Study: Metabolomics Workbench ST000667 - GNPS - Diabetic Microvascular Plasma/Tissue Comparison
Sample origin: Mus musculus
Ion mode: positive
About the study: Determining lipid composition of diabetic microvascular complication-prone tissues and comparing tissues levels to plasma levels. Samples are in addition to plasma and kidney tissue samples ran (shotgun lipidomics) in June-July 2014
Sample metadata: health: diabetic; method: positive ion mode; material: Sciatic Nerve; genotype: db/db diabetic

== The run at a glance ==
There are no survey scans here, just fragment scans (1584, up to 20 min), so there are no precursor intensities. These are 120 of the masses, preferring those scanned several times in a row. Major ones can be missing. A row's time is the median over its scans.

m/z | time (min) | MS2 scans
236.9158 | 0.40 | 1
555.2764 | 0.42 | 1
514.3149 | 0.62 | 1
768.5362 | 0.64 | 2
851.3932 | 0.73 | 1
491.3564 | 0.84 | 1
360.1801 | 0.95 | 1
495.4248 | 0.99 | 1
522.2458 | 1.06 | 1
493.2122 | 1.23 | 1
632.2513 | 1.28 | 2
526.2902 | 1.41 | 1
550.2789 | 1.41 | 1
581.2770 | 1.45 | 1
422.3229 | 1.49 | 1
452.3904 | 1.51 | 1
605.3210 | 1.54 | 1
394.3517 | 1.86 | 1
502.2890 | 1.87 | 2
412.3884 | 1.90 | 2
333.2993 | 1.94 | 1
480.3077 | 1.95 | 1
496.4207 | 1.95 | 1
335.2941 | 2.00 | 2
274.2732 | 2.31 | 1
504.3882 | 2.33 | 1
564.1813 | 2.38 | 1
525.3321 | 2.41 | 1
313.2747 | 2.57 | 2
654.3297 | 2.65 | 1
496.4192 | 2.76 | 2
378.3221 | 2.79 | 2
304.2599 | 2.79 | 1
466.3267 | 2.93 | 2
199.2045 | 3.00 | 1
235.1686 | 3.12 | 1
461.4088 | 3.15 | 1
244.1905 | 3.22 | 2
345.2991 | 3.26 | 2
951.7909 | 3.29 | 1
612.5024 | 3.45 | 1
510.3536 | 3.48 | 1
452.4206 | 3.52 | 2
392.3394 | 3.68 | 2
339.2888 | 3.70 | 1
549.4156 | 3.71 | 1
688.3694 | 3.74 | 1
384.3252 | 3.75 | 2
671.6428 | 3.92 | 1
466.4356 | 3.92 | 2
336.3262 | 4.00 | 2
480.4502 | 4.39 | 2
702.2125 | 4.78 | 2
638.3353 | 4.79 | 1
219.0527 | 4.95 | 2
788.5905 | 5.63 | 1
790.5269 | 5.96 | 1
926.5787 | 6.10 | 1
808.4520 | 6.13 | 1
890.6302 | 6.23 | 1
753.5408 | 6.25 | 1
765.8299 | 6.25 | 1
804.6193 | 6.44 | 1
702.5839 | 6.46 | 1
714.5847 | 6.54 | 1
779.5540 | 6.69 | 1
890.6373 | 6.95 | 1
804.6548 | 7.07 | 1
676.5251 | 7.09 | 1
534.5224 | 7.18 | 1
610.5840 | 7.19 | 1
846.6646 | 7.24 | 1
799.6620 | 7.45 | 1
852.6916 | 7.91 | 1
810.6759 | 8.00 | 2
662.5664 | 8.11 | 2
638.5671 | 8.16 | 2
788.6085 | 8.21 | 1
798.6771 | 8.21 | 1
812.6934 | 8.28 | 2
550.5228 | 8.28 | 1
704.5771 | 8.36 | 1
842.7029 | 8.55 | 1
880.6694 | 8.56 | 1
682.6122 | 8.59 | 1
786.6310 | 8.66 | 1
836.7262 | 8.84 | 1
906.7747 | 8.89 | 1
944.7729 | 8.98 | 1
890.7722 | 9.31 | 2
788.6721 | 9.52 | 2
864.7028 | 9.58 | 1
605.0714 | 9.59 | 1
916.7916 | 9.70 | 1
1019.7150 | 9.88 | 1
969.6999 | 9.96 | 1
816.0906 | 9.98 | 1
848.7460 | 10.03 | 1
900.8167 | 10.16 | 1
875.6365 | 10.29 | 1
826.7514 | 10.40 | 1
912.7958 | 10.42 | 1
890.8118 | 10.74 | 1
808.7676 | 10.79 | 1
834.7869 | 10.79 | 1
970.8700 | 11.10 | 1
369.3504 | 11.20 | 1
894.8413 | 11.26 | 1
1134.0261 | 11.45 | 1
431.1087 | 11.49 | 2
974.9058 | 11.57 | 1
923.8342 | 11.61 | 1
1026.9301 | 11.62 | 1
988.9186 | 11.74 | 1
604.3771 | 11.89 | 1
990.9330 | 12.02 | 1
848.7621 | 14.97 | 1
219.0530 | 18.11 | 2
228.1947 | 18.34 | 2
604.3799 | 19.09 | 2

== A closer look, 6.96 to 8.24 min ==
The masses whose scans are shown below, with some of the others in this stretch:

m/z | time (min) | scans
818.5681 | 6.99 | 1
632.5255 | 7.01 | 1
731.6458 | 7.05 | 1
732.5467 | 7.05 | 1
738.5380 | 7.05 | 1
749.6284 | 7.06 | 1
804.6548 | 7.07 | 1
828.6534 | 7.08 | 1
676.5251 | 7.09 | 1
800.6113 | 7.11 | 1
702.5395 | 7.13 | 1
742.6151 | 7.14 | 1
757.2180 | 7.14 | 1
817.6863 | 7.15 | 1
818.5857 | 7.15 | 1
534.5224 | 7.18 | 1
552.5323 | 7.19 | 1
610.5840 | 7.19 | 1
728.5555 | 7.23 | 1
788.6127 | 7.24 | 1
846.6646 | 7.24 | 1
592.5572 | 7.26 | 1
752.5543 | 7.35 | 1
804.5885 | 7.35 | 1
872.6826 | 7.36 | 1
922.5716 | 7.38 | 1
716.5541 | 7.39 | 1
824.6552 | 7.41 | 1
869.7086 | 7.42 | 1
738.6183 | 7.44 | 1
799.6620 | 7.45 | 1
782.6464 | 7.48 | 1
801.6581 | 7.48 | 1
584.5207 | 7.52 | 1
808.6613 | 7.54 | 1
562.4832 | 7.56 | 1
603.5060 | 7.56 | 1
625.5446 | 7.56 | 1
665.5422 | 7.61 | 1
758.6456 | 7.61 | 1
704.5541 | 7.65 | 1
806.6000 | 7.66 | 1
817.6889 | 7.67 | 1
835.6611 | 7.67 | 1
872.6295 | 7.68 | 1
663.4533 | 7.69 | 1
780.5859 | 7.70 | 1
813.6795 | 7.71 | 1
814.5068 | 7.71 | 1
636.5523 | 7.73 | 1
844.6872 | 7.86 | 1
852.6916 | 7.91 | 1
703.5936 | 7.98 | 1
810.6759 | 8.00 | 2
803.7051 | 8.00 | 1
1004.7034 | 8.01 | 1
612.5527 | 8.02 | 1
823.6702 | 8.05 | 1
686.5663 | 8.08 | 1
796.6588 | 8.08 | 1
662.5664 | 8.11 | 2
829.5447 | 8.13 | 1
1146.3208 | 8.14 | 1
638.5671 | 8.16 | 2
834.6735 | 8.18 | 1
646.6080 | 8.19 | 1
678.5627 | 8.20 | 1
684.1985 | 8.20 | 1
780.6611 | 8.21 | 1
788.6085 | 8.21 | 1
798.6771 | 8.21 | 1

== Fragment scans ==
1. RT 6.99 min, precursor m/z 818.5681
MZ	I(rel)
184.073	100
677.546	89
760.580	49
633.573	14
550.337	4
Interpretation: Composition C47H81NO8P+; not identified further. Confidence 0.96.
Peaks:
m/z 184.073 C5H15NO4P+

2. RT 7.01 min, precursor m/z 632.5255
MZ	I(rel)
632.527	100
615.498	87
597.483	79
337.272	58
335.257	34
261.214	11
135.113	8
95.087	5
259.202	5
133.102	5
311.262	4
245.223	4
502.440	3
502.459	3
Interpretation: Likely formula C39H66O5 ([M+NH4]+, ion C39H70NO5+). Confidence 0.97. Likely class: Glycerolipids.
Peaks:
m/z 632.527 precursor
m/z 615.498 C39H67O5+ loss of NH3
m/z 337.272 C21H37O3+
m/z 335.257 C21H35O3+
m/z 133.102 C10H13+
m/z 95.087 C7H11+

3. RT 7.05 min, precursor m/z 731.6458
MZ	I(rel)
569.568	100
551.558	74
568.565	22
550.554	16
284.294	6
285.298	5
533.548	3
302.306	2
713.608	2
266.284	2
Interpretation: Ranked ion formulas (unconfirmed): C42H87N2O7+ 0.30.

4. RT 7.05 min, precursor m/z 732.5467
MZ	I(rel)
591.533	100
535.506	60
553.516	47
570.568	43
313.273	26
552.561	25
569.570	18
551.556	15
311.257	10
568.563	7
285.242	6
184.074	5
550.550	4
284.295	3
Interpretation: phosphatidylethanolamine; PE 35:1; C40H78NO8P; [M+H]+.
Peaks:
m/z 591.533 C38H71O4+
m/z 553.516 C35H69O4+
m/z 535.506 C35H67O3+
m/z 313.273 C19H37O3+
m/z 311.257 C19H35O3+
m/z 285.242 C17H33O3+

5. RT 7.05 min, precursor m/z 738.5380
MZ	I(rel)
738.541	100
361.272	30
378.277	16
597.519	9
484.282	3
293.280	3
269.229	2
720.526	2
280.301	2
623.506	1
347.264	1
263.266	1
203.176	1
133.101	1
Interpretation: Composition C42H77NO7P+; not identified further.

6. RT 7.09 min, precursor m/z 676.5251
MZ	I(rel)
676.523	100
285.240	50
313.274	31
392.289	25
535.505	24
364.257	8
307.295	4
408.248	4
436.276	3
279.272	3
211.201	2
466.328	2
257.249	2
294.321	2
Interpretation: Composition C37H75NO7P+; not identified further. A better scan would help confirm this.

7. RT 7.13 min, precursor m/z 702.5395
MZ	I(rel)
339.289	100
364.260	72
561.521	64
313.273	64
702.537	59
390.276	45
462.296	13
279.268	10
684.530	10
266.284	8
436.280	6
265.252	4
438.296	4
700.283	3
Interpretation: [M+H]+ of C39H76NO7P. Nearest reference: PE O-34:2; the fit is partial.
Peaks:
m/z 702.537 precursor
m/z 684.530 C39H75NO6P+ loss of H2O
m/z 462.296 C23H45NO6P+
m/z 364.260 C18H39NO4P+
m/z 339.289 C21H39O3+
m/z 313.273 C19H37O3+
m/z 279.268 C19H35O+
m/z 266.284 C18H36N+
m/z 265.252 C18H33O+

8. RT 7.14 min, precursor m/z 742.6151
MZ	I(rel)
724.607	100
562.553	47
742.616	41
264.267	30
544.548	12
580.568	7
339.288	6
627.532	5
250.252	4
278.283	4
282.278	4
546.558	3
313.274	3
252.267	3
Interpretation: Lipid HexCer 37:1;O2 (C43H83NO8, [M+H]+); chains and positions are not fixed. Confidence 0.99.
Peaks:
m/z 742.616 precursor
m/z 724.607 C43H82NO7+ loss of H2O
m/z 627.532 C41H71O4+
m/z 580.568 C37H74NO3+
m/z 562.553 C37H72NO2+
m/z 544.548 C37H70NO+
m/z 339.288 C21H39O3+
m/z 264.267 C18H34N+
m/z 250.252 C17H32N+

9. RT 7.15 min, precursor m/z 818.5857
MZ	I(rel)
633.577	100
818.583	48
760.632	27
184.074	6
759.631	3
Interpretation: phosphatidylserine; PS 38:1; C44H84NO10P; [M+H]+.

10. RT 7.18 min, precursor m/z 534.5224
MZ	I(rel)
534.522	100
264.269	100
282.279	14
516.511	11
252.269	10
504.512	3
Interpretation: Composition C35H68NO2+; not identified further. Confidence 1.00.
Peaks:
m/z 534.522 precursor
m/z 282.279 C18H36NO+
m/z 264.269 C18H34N+
m/z 252.269 C17H34N+

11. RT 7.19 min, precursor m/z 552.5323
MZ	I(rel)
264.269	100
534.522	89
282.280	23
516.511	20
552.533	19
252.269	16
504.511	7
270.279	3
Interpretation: Level 3: Cer 18:1;O2/17:0 | C35H69NO3 | [M+H]+.
Peaks:
m/z 552.533 precursor
m/z 534.522 C35H68NO2+ loss of H2O
m/z 516.511 C35H66NO+ loss of 2 H2O
m/z 504.511 C34H66NO+ loss of CH4O2
m/z 282.280 C18H36NO+
m/z 264.269 C18H34N+
m/z 252.269 C17H34N+

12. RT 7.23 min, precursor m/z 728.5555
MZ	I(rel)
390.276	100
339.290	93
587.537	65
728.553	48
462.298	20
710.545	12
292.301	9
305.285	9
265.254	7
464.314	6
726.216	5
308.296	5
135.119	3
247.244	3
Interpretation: Likely formula C41H78NO7P ([M+H]+, ion C41H79NO7P+). Confidence 0.96. Likely class: Glycerophospholipids.
Peaks:
m/z 728.553 precursor
m/z 710.545 C41H77NO6P+ loss of H2O
m/z 464.314 C23H47NO6P+
m/z 462.298 C23H45NO6P+
m/z 390.276 C20H41NO4P+
m/z 339.290 C21H39O3+
m/z 308.296 C20H38NO+
m/z 305.285 C21H37O+
m/z 292.301 C20H38N+
m/z 265.254 C18H33O+

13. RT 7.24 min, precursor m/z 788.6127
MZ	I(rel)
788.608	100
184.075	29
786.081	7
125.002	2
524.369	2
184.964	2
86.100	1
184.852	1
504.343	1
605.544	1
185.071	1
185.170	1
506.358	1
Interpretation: phosphatidylcholine; PC 36:1; C44H86NO8P; [M+H]+.
Peaks:
m/z 524.369 C26H55NO7P+
m/z 184.075 C12H10NO+

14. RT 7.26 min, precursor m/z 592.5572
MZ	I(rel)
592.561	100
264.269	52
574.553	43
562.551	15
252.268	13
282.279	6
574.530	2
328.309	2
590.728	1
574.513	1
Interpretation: Mass differences fit H2O to 574.553, CH2O to 562.551.

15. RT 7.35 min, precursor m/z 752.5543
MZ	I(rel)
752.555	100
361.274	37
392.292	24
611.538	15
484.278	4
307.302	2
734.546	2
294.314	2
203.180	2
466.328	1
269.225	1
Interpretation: Lipid PE O-38:5 (C43H78NO7P, [M+H]+); chains and positions are not fixed. Confidence 0.99.
Peaks:
m/z 752.555 precursor
m/z 734.546 C43H77NO6P+ loss of H2O
m/z 611.538 C41H71O3+
m/z 392.292 C20H43NO4P+
m/z 361.274 C23H37O3+
m/z 307.302 C21H39O+
m/z 294.314 C20H40N+
m/z 203.180 C15H23+

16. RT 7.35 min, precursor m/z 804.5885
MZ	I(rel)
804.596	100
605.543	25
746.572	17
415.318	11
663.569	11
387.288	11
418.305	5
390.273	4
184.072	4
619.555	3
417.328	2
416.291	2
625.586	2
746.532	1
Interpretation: Composition C47H83NO7P+; not identified further. Confidence 0.92. Likely class: Glycerophospholipids.
Peaks:
m/z 804.596 precursor
m/z 418.305 C26H42O4+•
m/z 416.291 C22H43NO4P+
m/z 387.288 C25H39O3+

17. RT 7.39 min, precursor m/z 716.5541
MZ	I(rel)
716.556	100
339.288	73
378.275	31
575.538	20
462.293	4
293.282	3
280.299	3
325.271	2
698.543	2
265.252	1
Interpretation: Likely formula C40H78NO7P ([M+H]+, ion C40H79NO7P+). Confidence 1.00.
Peaks:
m/z 716.556 precursor
m/z 575.538 C38H71O3+
m/z 378.275 C19H41NO4P+
m/z 339.288 C21H39O3+
m/z 293.282 C20H37O+

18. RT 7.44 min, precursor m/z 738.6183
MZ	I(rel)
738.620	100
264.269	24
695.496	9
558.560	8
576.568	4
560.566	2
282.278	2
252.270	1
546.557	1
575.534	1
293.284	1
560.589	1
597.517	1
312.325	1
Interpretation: Likely the lipid HexCer 38:1;O2 (C44H85NO8, [M+H-H2O]+). Confidence 0.79.
Peaks:
m/z 738.620 precursor
m/z 576.568 C38H74NO2+
m/z 558.560 C38H72NO+
m/z 312.325 C20H42NO+
m/z 293.284 C20H37O+
m/z 282.278 C18H36NO+
m/z 264.269 C18H34N+
m/z 252.270 C17H34N+

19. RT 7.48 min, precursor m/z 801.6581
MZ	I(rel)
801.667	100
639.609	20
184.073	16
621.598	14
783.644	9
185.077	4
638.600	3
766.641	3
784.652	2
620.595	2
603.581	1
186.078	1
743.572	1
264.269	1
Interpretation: Mass differences fit C6H10O5 to 639.609, C6H12O6 to 621.598.

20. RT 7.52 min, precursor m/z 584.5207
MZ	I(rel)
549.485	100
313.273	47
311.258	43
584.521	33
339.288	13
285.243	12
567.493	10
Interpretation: [M+NH4]+ of DG 16:0_16:1, C35H66O5 (rule-based lipid annotation).
Peaks:
m/z 584.521 precursor
m/z 549.485 C35H65O4+ loss of H2O + NH3
m/z 339.288 C21H39O3+
m/z 313.273 C19H37O3+
m/z 311.258 C19H35O3+
m/z 285.243 C17H33O3+

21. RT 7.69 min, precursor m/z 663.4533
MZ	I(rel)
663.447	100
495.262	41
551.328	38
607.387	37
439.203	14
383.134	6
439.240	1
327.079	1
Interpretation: [M+H]+, C42H63O4P, CC(C)(C)c1ccc(OP(=O)(Oc2ccc(C(C)(C)C)cc2C(C)(C)C)Oc2ccc(C(C)(C)C)cc2C(C)(C)C)c(C(C)(C)C)c1, Tris(2,4-di-tert-butylphenyl)phosphate [level 2].
Peaks:
m/z 551.328 C34H48O4P+
m/z 439.203 C26H32O4P+

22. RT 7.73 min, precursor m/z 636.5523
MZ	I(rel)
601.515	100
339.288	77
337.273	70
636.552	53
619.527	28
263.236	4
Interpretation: DG 18:1_18:2, C39H70O5, [M+NH4]+; diacylglycerol by its class-specific fragments.
Peaks:
m/z 636.552 precursor
m/z 619.527 C39H71O5+ loss of NH3
m/z 339.288 C21H39O3+
m/z 337.273 C21H37O3+

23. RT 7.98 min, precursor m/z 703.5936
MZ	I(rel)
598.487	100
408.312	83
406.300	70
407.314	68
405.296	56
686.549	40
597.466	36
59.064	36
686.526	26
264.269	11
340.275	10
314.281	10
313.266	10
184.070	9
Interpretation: Tentative composition C43H79N2O5+. This ion alone may not settle the call.

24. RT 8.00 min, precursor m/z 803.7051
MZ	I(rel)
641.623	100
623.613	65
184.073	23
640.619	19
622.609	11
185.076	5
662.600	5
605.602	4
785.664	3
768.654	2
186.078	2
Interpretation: Likely the lipid HexCer 40:0;O2 (C46H91NO8, [M+NH4]+). A better scan would help confirm this. Confidence 0.77.
Peaks:
m/z 640.619 C44H80O2+•
m/z 622.609 C44H78O+•

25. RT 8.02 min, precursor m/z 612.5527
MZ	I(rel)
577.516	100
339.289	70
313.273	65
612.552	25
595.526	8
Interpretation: diacylglycerol; DG 16:0_18:1; C37H70O5; [M+NH4]+.
Peaks:
m/z 612.552 precursor
m/z 577.516 C37H69O4+ loss of H2O + NH3
m/z 339.289 C21H39O3+
m/z 313.273 C19H37O3+

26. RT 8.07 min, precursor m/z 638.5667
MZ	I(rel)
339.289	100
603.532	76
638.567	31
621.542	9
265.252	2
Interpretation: DG 18:1_18:1, C39H72O5, [M+NH4]+; diacylglycerol by its class-specific fragments.
Peaks:
m/z 638.567 precursor
m/z 621.542 C39H73O5+ loss of NH3
m/z 603.532 C39H71O4+ loss of H2O + NH3
m/z 339.289 C21H39O3+

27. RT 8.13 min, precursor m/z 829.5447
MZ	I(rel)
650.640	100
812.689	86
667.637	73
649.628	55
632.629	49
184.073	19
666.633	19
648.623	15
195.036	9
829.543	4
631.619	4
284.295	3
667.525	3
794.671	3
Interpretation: Tentative composition C47H83KO7P+. This ion alone may not settle the call. Confidence 0.64.
Peaks:
m/z 829.543 precursor
m/z 667.637 C46H83O2+
m/z 666.633 C46H82O2+•
m/z 650.640 C46H82O+•
m/z 649.628 C46H81O+
m/z 648.623 C46H80O+•
m/z 632.629 C46H80+•

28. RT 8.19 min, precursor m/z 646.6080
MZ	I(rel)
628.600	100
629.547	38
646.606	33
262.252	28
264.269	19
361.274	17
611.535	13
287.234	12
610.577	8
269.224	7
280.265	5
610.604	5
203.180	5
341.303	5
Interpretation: Likely formula C42H79NO3 ([M+H]+, ion C42H80NO3+). A better scan would help confirm this. Confidence 0.86.
Peaks:
m/z 628.600 C42H78NO2+ loss of H2O
m/z 341.303 C21H41O3+
m/z 280.265 C18H34NO+
m/z 264.269 C18H34N+
m/z 262.252 C18H32N+
m/z 203.180 C15H23+

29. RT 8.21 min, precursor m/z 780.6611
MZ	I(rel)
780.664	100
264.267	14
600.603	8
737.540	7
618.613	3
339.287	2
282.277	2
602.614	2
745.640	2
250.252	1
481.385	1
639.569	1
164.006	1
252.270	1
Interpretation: Mass differences fit C6H10O5 to 618.613, C6H12O6 to 600.603.

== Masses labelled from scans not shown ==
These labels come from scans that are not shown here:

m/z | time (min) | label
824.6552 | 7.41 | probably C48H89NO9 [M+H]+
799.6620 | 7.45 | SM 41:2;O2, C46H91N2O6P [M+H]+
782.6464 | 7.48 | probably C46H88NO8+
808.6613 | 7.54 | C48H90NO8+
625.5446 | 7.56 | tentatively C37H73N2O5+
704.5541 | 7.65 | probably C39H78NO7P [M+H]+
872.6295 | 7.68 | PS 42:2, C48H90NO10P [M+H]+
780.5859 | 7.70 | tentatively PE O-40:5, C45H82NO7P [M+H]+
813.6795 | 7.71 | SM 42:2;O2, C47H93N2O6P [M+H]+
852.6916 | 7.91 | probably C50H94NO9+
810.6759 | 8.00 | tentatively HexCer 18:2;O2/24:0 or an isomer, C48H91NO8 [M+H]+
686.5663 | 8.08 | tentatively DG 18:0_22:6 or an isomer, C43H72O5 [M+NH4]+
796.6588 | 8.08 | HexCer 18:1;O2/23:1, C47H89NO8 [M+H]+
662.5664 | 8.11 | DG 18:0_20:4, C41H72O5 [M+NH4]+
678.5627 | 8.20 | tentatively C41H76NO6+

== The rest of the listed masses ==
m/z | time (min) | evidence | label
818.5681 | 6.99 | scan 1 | C47H81NO8P+
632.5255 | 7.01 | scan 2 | probably C39H66O5 [M+NH4]+
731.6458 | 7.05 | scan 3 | unassigned
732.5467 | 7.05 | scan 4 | PE 35:1, C40H78NO8P [M+H]+
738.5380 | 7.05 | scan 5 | probably C42H77NO7P+
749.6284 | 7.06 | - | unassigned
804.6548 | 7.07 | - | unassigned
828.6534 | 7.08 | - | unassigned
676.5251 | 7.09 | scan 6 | probably C37H75NO7P+
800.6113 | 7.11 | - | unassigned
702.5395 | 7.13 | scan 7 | tentatively PE O-34:2 or an isomer, C39H76NO7P [M+H]+
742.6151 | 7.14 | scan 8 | HexCer 37:1;O2, C43H83NO8 [M+H]+
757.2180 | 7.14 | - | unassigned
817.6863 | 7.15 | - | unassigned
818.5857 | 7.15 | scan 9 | PS 38:1, C44H84NO10P [M+H]+
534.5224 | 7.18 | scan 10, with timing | probably [M+H-H2O]+ of the molecule that gives 552.5323 (Cer 18:1;O2/17:0)
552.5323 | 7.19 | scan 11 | Cer 18:1;O2/17:0, C35H69NO3 [M+H]+
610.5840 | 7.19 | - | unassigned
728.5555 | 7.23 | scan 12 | probably C41H78NO7P [M+H]+
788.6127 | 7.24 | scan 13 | PC 36:1, C44H86NO8P [M+H]+
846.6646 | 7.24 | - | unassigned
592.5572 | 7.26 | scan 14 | unassigned
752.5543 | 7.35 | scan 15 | PE O-38:5, C43H78NO7P [M+H]+
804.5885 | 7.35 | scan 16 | C47H83NO7P+
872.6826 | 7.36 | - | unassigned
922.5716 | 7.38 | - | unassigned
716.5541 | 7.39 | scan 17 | probably C40H78NO7P [M+H]+
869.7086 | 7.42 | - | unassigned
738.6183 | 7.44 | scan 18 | likely HexCer 38:1;O2, C44H85NO8 [M+H-H2O]+
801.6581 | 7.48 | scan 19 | unassigned
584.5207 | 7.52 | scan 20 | DG 16:0_16:1, C35H66O5 [M+NH4]+
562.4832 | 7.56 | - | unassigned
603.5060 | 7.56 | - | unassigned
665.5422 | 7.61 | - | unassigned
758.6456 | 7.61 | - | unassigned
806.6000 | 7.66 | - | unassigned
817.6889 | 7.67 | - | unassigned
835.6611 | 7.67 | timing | probably [M+Na]+ of the molecule that gives 813.6795 (SM 42:2;O2)
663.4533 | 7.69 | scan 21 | putatively Tris(2,4-di-tert-butylphenyl)phosphate, C42H63O4P [M+H]+, usually a lab contaminant
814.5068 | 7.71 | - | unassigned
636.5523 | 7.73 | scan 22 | DG 18:1_18:2, C39H70O5 [M+NH4]+
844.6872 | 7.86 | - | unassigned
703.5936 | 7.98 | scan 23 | tentatively C43H79N2O5+
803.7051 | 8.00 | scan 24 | likely HexCer 40:0;O2, C46H91NO8 [M+NH4]+
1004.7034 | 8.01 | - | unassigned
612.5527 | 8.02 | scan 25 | DG 16:0_18:1, C37H70O5 [M+NH4]+
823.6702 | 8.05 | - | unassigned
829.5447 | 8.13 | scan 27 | tentatively C47H83KO7P+
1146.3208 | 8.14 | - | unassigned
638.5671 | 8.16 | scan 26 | DG 18:1_18:1, C39H72O5 [M+NH4]+
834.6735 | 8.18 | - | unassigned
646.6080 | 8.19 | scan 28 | probably C42H79NO3 [M+H]+
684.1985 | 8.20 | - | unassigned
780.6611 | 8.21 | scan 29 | unassigned
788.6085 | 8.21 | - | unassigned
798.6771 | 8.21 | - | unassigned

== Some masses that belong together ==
- At 7.19 min, 2 masses probably come from one molecule, Cer 18:1;O2/17:0 (C35H69NO3): 552.5323 [M+H]+ and 534.5224 [M+H-H2O]+.
- At 7.71 min, 2 masses probably come from one molecule, SM 42:2;O2 (C47H93N2O6P): 813.6795 [M+H]+ and 835.6611 [M+Na]+.